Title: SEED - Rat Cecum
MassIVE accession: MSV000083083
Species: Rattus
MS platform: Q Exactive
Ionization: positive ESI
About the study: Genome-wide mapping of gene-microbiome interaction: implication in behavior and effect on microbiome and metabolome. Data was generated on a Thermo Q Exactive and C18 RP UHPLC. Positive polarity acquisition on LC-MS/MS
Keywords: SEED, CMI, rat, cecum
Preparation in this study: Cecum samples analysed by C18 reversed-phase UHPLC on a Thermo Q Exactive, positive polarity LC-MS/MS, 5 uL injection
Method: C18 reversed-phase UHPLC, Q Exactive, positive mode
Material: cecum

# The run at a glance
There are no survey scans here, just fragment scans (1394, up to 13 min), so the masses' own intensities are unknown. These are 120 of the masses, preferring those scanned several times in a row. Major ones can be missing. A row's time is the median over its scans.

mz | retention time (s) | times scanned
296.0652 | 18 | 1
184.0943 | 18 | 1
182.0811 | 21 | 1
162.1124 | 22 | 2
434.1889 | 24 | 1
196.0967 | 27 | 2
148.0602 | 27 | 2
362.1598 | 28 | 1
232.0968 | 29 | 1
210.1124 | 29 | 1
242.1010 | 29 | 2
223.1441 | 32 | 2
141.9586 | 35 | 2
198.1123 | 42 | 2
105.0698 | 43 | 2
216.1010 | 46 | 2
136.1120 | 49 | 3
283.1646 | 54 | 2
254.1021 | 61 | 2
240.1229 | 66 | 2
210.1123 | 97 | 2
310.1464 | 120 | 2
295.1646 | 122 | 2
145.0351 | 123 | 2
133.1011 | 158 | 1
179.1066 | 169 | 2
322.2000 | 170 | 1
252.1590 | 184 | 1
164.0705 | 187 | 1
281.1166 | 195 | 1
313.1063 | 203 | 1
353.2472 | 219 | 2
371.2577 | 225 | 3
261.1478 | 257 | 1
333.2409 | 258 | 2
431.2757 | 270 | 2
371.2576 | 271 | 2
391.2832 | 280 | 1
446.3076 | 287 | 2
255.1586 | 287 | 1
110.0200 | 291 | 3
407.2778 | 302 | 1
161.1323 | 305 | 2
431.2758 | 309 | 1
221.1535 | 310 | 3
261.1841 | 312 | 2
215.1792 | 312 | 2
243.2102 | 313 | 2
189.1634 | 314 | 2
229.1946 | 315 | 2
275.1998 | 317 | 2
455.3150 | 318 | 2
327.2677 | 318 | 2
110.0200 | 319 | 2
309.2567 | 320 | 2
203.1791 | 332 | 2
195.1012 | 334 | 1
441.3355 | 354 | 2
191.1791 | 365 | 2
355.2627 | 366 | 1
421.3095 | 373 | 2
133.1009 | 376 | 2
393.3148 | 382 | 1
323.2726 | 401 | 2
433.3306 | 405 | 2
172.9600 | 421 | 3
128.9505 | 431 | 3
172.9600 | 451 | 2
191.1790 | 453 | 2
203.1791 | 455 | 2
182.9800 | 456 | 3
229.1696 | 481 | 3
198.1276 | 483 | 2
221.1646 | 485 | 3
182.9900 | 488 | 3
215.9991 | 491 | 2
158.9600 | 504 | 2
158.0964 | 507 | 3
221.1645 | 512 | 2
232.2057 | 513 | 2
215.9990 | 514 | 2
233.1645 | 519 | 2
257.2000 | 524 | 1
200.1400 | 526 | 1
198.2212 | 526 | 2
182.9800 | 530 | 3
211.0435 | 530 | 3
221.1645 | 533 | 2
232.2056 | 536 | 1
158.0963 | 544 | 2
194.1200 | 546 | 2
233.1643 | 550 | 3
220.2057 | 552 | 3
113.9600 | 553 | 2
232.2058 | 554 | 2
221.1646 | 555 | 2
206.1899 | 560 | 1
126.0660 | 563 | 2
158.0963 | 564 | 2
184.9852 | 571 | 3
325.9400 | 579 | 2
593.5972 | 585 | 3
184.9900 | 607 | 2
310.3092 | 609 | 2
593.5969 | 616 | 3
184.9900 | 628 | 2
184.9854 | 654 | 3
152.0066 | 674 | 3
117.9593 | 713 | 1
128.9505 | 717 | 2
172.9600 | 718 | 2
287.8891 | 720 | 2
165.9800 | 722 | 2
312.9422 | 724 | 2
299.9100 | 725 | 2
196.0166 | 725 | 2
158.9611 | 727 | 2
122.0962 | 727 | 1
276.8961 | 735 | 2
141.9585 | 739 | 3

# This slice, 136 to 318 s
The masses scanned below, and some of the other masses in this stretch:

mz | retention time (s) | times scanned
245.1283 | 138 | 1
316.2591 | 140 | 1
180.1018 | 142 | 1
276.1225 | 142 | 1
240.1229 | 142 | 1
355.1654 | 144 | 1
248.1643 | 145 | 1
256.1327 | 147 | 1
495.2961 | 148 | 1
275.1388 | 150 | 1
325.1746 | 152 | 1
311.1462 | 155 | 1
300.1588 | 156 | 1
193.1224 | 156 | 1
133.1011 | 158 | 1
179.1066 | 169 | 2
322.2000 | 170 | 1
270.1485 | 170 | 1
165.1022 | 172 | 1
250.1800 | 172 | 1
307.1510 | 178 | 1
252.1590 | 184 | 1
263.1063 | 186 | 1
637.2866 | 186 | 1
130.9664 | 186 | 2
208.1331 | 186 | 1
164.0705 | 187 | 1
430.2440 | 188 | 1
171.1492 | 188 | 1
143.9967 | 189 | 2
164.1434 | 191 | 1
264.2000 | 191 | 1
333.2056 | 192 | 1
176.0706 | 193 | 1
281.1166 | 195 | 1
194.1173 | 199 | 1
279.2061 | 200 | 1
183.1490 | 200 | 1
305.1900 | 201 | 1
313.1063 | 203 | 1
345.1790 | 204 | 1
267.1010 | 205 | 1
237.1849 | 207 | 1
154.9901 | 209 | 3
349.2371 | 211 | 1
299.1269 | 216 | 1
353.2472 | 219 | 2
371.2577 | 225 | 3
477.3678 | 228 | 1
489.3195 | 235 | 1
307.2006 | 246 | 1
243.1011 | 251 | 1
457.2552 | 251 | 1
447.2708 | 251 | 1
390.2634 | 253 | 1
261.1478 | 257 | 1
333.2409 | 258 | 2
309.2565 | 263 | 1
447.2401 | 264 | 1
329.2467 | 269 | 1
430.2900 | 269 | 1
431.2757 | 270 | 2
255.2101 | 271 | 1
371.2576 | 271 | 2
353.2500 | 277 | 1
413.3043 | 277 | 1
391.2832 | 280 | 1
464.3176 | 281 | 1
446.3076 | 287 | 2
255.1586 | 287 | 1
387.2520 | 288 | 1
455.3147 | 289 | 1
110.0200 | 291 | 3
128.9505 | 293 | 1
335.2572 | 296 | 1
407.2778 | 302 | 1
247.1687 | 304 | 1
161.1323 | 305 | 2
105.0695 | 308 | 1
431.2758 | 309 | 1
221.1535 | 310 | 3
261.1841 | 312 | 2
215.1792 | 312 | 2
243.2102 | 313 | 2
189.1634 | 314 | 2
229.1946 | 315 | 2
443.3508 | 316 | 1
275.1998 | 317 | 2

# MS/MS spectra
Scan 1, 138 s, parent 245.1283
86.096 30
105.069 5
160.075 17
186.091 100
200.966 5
Tentative composition C14H17N2O2+.
Fragment ions: m/z 86.096 C5H12N+; m/z 105.069 C8H9+; m/z 160.075 C10H10NO+ loss of C4H7NO; m/z 186.091 C12H12NO+ loss of C2H5NO

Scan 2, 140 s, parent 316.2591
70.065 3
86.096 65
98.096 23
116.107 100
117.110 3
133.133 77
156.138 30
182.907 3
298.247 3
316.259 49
C16H34N3O3+ fits the precursor's mass; [M+H]+ of C16H33N3O3. Structure not assigned.
Fragment ions: m/z 86.096 C5H12N+; m/z 98.096 C6H12N+; m/z 116.107 C6H14NO+; m/z 133.133 C6H17N2O+; m/z 156.138 C9H18NO+; m/z 316.259 C16H34N3O3+ (precursor)

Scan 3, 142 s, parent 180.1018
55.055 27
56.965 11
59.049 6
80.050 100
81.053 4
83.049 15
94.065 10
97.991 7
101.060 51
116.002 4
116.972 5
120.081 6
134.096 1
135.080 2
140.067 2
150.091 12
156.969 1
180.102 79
The ion is C10H14NO2+.
Ranked candidates for C10H14NO2 [M]+: carboxybutylpyridinium, O=C(O)CCCC[n+]1ccccc1, p=0.29; not listed, p=0.71
Fragment ions: m/z 55.055 C4H7+; m/z 59.049 C3H7O+; m/z 80.050 C5H6N+; m/z 83.049 C5H7O+ loss of C5H7NO; m/z 94.065 C6H8N+ loss of C4H6O2; m/z 101.060 C5H9O2+ loss of C5H5N; m/z 120.081 C8H10N+ loss of C2H4O2; m/z 150.091 C9H12NO+ loss of CH2O; m/z 180.102 C10H14NO2+ (precursor)

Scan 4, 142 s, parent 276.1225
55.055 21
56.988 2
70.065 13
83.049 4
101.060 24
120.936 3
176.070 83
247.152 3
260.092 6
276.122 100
The ion is C15H18NO4+.
Fragment ions: m/z 55.055 C4H7+; m/z 70.065 C4H8N+; m/z 83.049 C5H7O+; m/z 101.060 C5H9O2+; m/z 176.070 C10H10NO2+; m/z 260.092 C14H14NO4+ loss of CH4; m/z 276.122 C15H18NO4+ (precursor)

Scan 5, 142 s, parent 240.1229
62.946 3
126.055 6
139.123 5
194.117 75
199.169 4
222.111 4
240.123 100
Ion C12H18NO4+, likely [M+H]+ of C12H17NO4; structure open. Likely class: Carboxylic acids and derivatives.
Fragment ions: m/z 126.055 C6H8NO2+; m/z 194.117 C11H16NO2+ loss of CH2O2; m/z 240.123 C12H18NO4+ (precursor)

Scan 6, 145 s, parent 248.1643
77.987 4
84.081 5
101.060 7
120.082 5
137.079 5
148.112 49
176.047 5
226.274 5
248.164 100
The ion is C15H22NO2+.
Fragment ions: m/z 84.081 C5H10N+; m/z 101.060 C5H9O2+; m/z 120.082 C8H10N+; m/z 148.112 C10H14N+; m/z 248.164 C15H22NO2+ (precursor)

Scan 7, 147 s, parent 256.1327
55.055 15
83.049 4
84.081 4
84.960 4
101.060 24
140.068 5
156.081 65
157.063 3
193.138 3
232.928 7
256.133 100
Ion C16H18NO2+, likely [M]+ of C16H18NO2; structure open. Likely class: Pyridines and derivatives.
Ranked candidates for C16H18NO2 [M]+: O=C(O)CCCC[n+]1ccc(-c2ccccc2)cc1 (in silico), p=0.18; O=C(O)CCCC[n+]1cccc(-c2ccccc2)c1 (in silico), p=0.03; not listed, p=0.79
Fragment ions: m/z 55.055 C4H7+; m/z 83.049 C5H7O+; m/z 84.081 C5H10N+; m/z 101.060 C5H9O2+; m/z 156.081 C11H10N+; m/z 256.133 C16H18NO2+ (precursor)

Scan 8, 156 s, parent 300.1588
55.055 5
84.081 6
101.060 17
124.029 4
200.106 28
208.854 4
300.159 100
The ion is C18H22NO3+.
Fragment ions: m/z 55.055 C4H7+; m/z 84.081 C5H10N+; m/z 101.060 C5H9O2+; m/z 200.106 C13H14NO+; m/z 300.159 C18H22NO3+ (precursor)

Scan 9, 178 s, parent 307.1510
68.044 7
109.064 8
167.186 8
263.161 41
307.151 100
The ion is C15H24NaO5+.
Fragment ions: m/z 109.064 C7H9O+; m/z 263.161 C14H24NaO3+ loss of CO2; m/z 307.151 C15H24NaO5+ (precursor)

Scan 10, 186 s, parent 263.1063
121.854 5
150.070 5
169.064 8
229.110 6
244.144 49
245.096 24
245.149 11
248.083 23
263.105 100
Tentative composition C18H15O2+.

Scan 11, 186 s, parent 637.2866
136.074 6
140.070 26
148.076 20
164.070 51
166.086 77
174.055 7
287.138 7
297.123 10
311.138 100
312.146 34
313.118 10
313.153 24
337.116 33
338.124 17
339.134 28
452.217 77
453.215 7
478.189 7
Tentative composition C33H41N4O9+. This scan alone may not settle the call.
Fragment ions: m/z 140.070 C7H10NO2+; m/z 148.076 C9H10NO+; m/z 164.070 C9H10NO2+; m/z 166.086 C9H12NO2+; m/z 174.055 C10H8NO2+; m/z 287.138 C16H19N2O3+; m/z 297.123 C17H17N2O3+; m/z 311.138 C18H19N2O3+; m/z 312.146 C18H20N2O3+•; m/z 313.118 C17H17N2O4+; m/z 313.153 C18H21N2O3+; m/z 337.116 C16H19NO7+•; m/z 338.124 C16H20NO7+; m/z 339.134 C19H19N2O4+; m/z 452.217 C25H30N3O5+; m/z 453.215 C29H29N2O3+

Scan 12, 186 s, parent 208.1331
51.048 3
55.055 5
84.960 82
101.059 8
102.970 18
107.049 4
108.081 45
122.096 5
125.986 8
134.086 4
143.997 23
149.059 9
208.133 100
The ion is C12H18NO2+. This scan alone may not settle the call.

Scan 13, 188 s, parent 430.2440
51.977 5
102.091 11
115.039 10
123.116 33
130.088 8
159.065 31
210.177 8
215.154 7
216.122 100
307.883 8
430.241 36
[M+H]+ of C21H35NO8, probably COC(=O)CCC(=O)OCCN1C(C)(C)CC(OC(=O)CCC(=O)OC)CC1(C)C.
Ranked candidates for C21H35NO8 [M+H]+: COC(=O)CCC(=O)OCCN1C(C)(C)CC(OC(=O)CCC(=O)OC)CC1(C)C, p=0.75; not listed, p=0.25
Fragment ions: m/z 102.091 C5H12NO+; m/z 115.039 C5H7O3+ (piece *C(=O)CCC(=O)OC); m/z 123.116 C9H15+; m/z 159.065 C7H11O4+ (piece *CCOC(=O)CCC(=O)OC); m/z 216.122 C10H18NO4+; m/z 430.241 C21H36NO8+ (precursor)

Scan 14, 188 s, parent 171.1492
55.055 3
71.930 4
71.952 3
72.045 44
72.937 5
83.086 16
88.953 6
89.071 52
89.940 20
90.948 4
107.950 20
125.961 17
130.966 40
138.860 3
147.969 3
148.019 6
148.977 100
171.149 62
Tentative composition C9H19N2O+.

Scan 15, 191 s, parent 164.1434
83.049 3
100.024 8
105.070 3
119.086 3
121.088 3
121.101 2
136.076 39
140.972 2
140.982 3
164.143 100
Tentative composition C11H18N+.

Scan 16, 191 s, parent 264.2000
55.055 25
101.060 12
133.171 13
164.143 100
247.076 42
Fragments with one fitting formula: 55.055 C4H7+.

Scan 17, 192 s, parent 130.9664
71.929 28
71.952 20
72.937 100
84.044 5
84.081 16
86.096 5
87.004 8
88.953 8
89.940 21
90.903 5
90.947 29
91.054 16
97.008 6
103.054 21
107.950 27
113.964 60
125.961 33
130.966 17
Reads as inorganic or metal-containing ion.

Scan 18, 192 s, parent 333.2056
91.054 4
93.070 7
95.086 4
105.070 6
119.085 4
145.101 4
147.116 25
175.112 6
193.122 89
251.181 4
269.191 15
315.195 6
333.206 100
The ion is C20H29O4+.
Fragment ions: m/z 91.054 C7H7+; m/z 93.070 C7H9+; m/z 95.086 C7H11+; m/z 105.070 C8H9+; m/z 119.085 C9H11+; m/z 145.101 C11H13+; m/z 147.116 C11H15+; m/z 175.112 C12H15O+; m/z 193.122 C12H17O2+; m/z 269.191 C19H25O+ loss of CH2O2 + H2O; m/z 315.195 C20H27O3+ loss of H2O; m/z 333.206 C20H29O4+ (precursor)

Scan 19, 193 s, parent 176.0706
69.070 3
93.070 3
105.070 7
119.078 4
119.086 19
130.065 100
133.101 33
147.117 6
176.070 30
[M+H]+ of C10H9NO2; best candidate, uncertain: Indole-3-acetic acid, O=C(O)Cc1c[nH]c2ccccc12. Likely class: Indoles and derivatives.
Ranked candidates for C10H9NO2 [M+H]+: Indole-3-acetic acid, O=C(O)Cc1c[nH]c2ccccc12, p=0.62; not listed, p=0.38
Fragment ions: m/z 105.070 C8H9+ loss of C2HNO2; m/z 130.065 C9H8N+ loss of CH2O2; m/z 176.070 C10H10NO2+ (precursor)

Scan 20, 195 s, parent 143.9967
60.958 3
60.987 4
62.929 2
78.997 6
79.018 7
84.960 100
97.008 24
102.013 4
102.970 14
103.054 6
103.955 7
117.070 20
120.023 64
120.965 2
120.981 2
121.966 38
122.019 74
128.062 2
Fragments with one fitting formula: 79.018 C5H3O+.

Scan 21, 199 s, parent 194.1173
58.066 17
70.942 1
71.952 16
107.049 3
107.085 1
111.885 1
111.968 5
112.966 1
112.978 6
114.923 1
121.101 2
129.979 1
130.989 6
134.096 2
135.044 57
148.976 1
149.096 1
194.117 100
Ion C11H16NO2+, likely [M]+ of C11H16NO2; structure open.
Ranked candidates for C11H16NO2 [M]+: (4-carboxyphenyl)methyl-trimethylazanium, C[N+](C)(C)Cc1ccc(C(=O)O)cc1, p=0.48; (3-carboxyphenyl)methyl-trimethylazanium, C[N+](C)(C)Cc1cccc(C(=O)O)c1, p=0.03; not listed, p=0.49
Fragment ions: m/z 58.066 C3H8N+; m/z 107.049 C7H7O+ loss of C4H9NO; m/z 135.044 C8H7O2+ loss of C3H9N; m/z 194.117 C11H16NO2+ (precursor)

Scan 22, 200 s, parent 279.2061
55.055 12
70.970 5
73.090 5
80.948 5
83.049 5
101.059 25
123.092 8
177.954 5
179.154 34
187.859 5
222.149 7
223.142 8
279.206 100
Tentative composition C16H27N2O2+.
Fragment ions: m/z 55.055 C4H7+; m/z 83.049 C5H7O+; m/z 101.059 C5H9O2+; m/z 123.092 C7H11N2+; m/z 179.154 C11H19N2+; m/z 222.149 C13H20NO2+ loss of C3H7N; m/z 279.206 C16H27N2O2+ (precursor)

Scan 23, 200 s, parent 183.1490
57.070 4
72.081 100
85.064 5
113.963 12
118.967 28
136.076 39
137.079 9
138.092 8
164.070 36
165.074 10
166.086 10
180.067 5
The ion is C10H19N2O+.

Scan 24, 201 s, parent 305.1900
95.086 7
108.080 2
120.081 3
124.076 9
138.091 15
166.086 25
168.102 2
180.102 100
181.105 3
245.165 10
Fragments with one fitting formula: 95.086 C7H11+.

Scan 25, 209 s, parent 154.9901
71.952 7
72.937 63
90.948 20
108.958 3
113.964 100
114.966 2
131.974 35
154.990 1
Reads as inorganic or metal-containing ion.

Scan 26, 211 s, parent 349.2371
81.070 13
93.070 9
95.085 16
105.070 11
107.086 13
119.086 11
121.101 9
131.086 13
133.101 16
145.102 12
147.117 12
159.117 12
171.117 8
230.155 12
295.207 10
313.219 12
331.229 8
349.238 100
[M+H]+ of C21H32O4; probably Alfadolone, CC12CC(=O)C3C(CCC4CC(O)CCC43C)C1CCC2C(=O)CO or a near isomer. Likely class: Steroids and steroid derivatives.
Ranked candidates for C21H32O4 [M+H]+: Alfadolone, CC12CC(=O)C3C(CCC4CC(O)CCC43C)C1CCC2C(=O)CO, p=0.33; CC1(O)CCC2C(CCC3C2C(=O)CC2(C)C(C(=O)CO)CCC32)C1, p=0.07; CC12CC(=O)C3C(CCC4CC(O)CCC43C)C1CCC2CC(=O)O, p=0.07; CC(=O)C1CCC2C3CCC4CC(O)C(O)CC4(C)C3C(=O)CC12C, p=0.05; not listed, p=0.48
Fragment ions: m/z 81.070 C6H9+; m/z 93.070 C7H9+; m/z 95.085 C7H11+; m/z 105.070 C8H9+; m/z 107.086 C8H11+; m/z 119.086 C9H11+; m/z 121.101 C9H13+; m/z 131.086 C10H11+; m/z 133.101 C10H13+; m/z 145.102 C11H13+; m/z 147.117 C11H15+; m/z 159.117 C12H15+; m/z 171.117 C13H15+; m/z 349.238 C21H33O4+ (precursor)

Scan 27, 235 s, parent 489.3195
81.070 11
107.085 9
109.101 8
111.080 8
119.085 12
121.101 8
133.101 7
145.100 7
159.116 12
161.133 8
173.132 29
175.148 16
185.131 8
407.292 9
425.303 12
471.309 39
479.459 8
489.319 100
Tentative composition C29H45O6+.
Fragment ions: m/z 81.070 C6H9+; m/z 107.085 C8H11+; m/z 109.101 C8H13+; m/z 111.080 C7H11O+; m/z 119.085 C9H11+; m/z 121.101 C9H13+; m/z 133.101 C10H13+; m/z 145.100 C11H13+; m/z 159.116 C12H15+; m/z 161.133 C12H17+; m/z 173.132 C13H17+; m/z 175.148 C13H19+; m/z 185.131 C14H17+; m/z 407.292 C28H39O2+; m/z 425.303 C28H41O3+ loss of CH2O2 + H2O; m/z 471.309 C29H43O5+ loss of H2O; m/z 489.319 C29H45O6+ (precursor)

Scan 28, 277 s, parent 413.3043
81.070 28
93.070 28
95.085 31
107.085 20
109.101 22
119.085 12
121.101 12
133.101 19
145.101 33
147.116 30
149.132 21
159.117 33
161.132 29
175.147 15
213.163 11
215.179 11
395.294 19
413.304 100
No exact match. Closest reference: 9-acetyl-17-hydroxy-10,14-dimethyl-20-oxahexacyclo[11.9.0.0<2,10>.0<4,9>.0<14, 19>.0<19,21>]docosane, CC(=O)C12CCCCC1CC1C3CC4OC45CC(O)CCC5(C)C3CCC12C ([M+H-H2O]+ 369.2788), shifted by +44.0262 (+C2H4O). Ion formula C27H41O3+. The formula is firmer than the structure.
Fragment ions: m/z 81.070 C6H9+; m/z 93.070 C7H9+; m/z 95.085 C7H11+; m/z 107.085 C8H11+; m/z 109.101 C8H13+; m/z 119.085 C9H11+; m/z 121.101 C9H13+; m/z 133.101 C10H13+; m/z 145.101 C11H13+; m/z 147.116 C11H15+; m/z 149.132 C11H17+; m/z 159.117 C12H15+; m/z 161.132 C12H17+; m/z 213.163 C16H21+; m/z 395.294 C27H39O2+ loss of H2O; m/z 413.304 C27H41O3+ (precursor)

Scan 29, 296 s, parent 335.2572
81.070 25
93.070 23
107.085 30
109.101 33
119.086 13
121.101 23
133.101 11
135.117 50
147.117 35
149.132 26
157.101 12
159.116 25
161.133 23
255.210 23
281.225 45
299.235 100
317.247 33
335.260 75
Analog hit: aphidicolin | CC1(CO)C(O)CCC2(C)C1CCC1CC3CC12CCC3(O)CO | [M+H-H2O]+ | delta +14.0157 | +CH2. That gives C21H35O3+. Treat the relationship as a lead only.
Fragment ions: m/z 81.070 C6H9+; m/z 93.070 C7H9+; m/z 107.085 C8H11+; m/z 109.101 C8H13+; m/z 119.086 C9H11+; m/z 121.101 C9H13+; m/z 133.101 C10H13+; m/z 135.117 C10H15+; m/z 147.117 C11H15+; m/z 149.132 C11H17+; m/z 157.101 C12H13+; m/z 159.116 C12H15+; m/z 161.133 C12H17+; m/z 255.210 C19H27+; m/z 281.225 C21H29+ loss of 3 H2O; m/z 299.235 C21H31O+ loss of 2 H2O; m/z 317.247 C21H33O2+ loss of H2O; m/z 335.260 C21H35O3+ (precursor)

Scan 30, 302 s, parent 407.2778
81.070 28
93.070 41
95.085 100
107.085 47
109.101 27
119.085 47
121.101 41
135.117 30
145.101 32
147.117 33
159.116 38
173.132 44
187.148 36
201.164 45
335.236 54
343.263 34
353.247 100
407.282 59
Formula C24H38O5, ion [M+H]+. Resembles 3-alpha-7-beta-12-keto (CC(CCC(=O)O)C1CCC2C3C(O)CC4CC(O)CCC4(C)C3CC(=O)C12C) but not peak for peak; possibly an isomer. Ambiguous: CC(CCC(=O)O)C1CCC2C3C(=O)C(O)C4CC(O)CCC4(C)C3CCC12C fits too. Belongs to Lipids and lipid-like molecules / Steroids and steroid derivatives.
Fragment ions: m/z 81.070 C6H9+; m/z 93.070 C7H9+; m/z 95.085 C7H11+; m/z 107.085 C8H11+; m/z 109.101 C8H13+; m/z 119.085 C9H11+; m/z 121.101 C9H13+; m/z 135.117 C10H15+; m/z 145.101 C11H13+; m/z 147.117 C11H15+; m/z 159.116 C12H15+; m/z 173.132 C13H17+; m/z 187.148 C14H19+; m/z 335.236 C24H31O+; m/z 343.263 C23H35O2+ loss of CH2O2 + H2O; m/z 353.247 C24H33O2+ loss of 3 H2O; m/z 407.282 C24H39O5+ (precursor)

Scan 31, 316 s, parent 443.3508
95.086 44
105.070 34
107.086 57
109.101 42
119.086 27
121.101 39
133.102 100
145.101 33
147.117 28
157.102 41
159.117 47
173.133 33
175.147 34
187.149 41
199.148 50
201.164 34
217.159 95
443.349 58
The ion is C29H47O3+.
Ranked candidates for C29H46O3 [M+H]+: CC(=O)C1CCC2(C=O)CCC3(C)C(CCC4C5(C)CCC(O)C(C)(C)C5CCC43C)C12, p=0.07; C=C(C)C1CCC2(O)CCC3(C)C(CCC4C5(C)CCC(=O)C(C)(C)C5C(O)CC43C)C12, p=0.03; CC1CCC23COC4(CCC5C6(C)CCC(O)C(C)(C)C6CCC5(C)C4(C)CC2=O)C3C1, p=0.03; not listed, p=0.87
Fragment ions: m/z 95.086 C7H11+; m/z 105.070 C8H9+; m/z 107.086 C8H11+; m/z 109.101 C8H13+; m/z 119.086 C9H11+; m/z 121.101 C9H13+; m/z 133.102 C10H13+; m/z 145.101 C11H13+; m/z 147.117 C11H15+; m/z 157.102 C12H13+; m/z 159.117 C12H15+; m/z 173.133 C13H17+; m/z 175.147 C13H19+; m/z 187.149 C14H19+; m/z 199.148 C15H19+; m/z 201.164 C15H21+; m/z 217.159 C15H21O+; m/z 443.349 C29H47O3+ (precursor)

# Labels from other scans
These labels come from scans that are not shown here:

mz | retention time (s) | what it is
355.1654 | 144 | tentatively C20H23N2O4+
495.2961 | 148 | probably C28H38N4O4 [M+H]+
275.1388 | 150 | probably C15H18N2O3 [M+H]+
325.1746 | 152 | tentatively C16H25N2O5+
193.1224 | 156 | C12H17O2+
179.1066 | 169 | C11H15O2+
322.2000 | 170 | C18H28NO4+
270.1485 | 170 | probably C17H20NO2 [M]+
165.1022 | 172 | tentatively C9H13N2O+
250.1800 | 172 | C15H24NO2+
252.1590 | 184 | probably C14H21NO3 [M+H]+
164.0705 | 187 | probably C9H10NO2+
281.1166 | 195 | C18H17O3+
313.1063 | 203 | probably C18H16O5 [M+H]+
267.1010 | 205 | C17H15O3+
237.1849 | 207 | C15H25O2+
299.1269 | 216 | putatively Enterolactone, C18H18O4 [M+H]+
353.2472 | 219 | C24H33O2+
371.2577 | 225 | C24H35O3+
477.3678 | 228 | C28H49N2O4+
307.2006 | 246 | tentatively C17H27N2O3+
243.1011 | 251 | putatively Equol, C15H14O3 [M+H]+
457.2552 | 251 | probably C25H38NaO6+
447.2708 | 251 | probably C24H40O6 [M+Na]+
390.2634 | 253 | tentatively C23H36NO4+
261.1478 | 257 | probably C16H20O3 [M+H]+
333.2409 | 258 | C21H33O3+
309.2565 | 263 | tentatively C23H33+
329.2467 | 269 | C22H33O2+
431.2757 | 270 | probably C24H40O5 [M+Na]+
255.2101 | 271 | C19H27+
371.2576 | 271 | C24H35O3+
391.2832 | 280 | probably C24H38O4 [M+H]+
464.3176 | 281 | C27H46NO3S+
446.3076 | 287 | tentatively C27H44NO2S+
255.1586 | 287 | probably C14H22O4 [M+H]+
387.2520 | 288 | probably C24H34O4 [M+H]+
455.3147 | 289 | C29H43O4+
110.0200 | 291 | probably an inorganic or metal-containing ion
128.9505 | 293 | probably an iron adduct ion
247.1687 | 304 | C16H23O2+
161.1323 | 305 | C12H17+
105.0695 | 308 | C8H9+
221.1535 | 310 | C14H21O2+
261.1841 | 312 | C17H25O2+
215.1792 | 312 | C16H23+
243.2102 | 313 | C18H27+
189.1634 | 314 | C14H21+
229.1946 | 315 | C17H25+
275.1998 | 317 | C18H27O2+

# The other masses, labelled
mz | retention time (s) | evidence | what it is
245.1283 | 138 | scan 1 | tentatively C14H17N2O2+
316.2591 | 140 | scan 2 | probably C16H33N3O3 [M+H]+
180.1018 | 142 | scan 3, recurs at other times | C10H14NO2+ (perhaps background, or a peak's tail)
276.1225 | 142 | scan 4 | C15H18NO4+
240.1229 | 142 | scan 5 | probably C12H17NO4 [M+H]+
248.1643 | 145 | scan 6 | C15H22NO2+
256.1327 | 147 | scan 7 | probably C16H18NO2 [M]+
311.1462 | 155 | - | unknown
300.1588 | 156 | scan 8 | C18H22NO3+
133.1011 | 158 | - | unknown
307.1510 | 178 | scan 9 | C15H24NaO5+
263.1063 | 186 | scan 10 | tentatively C18H15O2+
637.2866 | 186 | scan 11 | tentatively C33H41N4O9+
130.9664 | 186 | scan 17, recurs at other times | probably an inorganic or metal-containing ion (perhaps background, or a peak's tail)
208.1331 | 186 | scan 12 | probably C12H18NO2+
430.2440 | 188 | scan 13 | likely COC(=O)CCC(=O)OCCN1C(C)(C)CC(OC(=O)CCC(=O)OC)CC1(C)C, C21H35NO8 [M+H]+, usually a lab contaminant
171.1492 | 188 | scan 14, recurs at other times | tentatively C9H19N2O+ (perhaps background, or a peak's tail)
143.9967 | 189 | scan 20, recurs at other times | unknown (perhaps background, or a peak's tail)
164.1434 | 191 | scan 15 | tentatively C11H18N+
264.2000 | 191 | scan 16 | unknown
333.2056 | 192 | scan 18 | C20H29O4+
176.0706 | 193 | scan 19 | tentatively Indole-3-acetic acid, C10H9NO2 [M+H]+
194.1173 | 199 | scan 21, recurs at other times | probably C11H16NO2 [M]+ (perhaps background, or a peak's tail)
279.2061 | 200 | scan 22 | tentatively C16H27N2O2+
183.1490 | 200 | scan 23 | probably C10H19N2O+
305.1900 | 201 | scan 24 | unknown
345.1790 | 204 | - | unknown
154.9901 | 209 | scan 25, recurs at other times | probably an inorganic or metal-containing ion (perhaps background, or a peak's tail)
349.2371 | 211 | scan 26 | likely Alfadolone or an isomer, C21H32O4 [M+H]+
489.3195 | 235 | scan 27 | tentatively C29H45O6+
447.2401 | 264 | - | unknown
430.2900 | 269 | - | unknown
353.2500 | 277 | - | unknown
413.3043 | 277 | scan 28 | C27H41O3+
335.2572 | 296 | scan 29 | C21H35O3+
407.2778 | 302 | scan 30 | tentatively 3-alpha-7-beta-12-keto or an isomer, C24H38O5 [M+H]+
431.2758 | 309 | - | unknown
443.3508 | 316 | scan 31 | C29H47O3+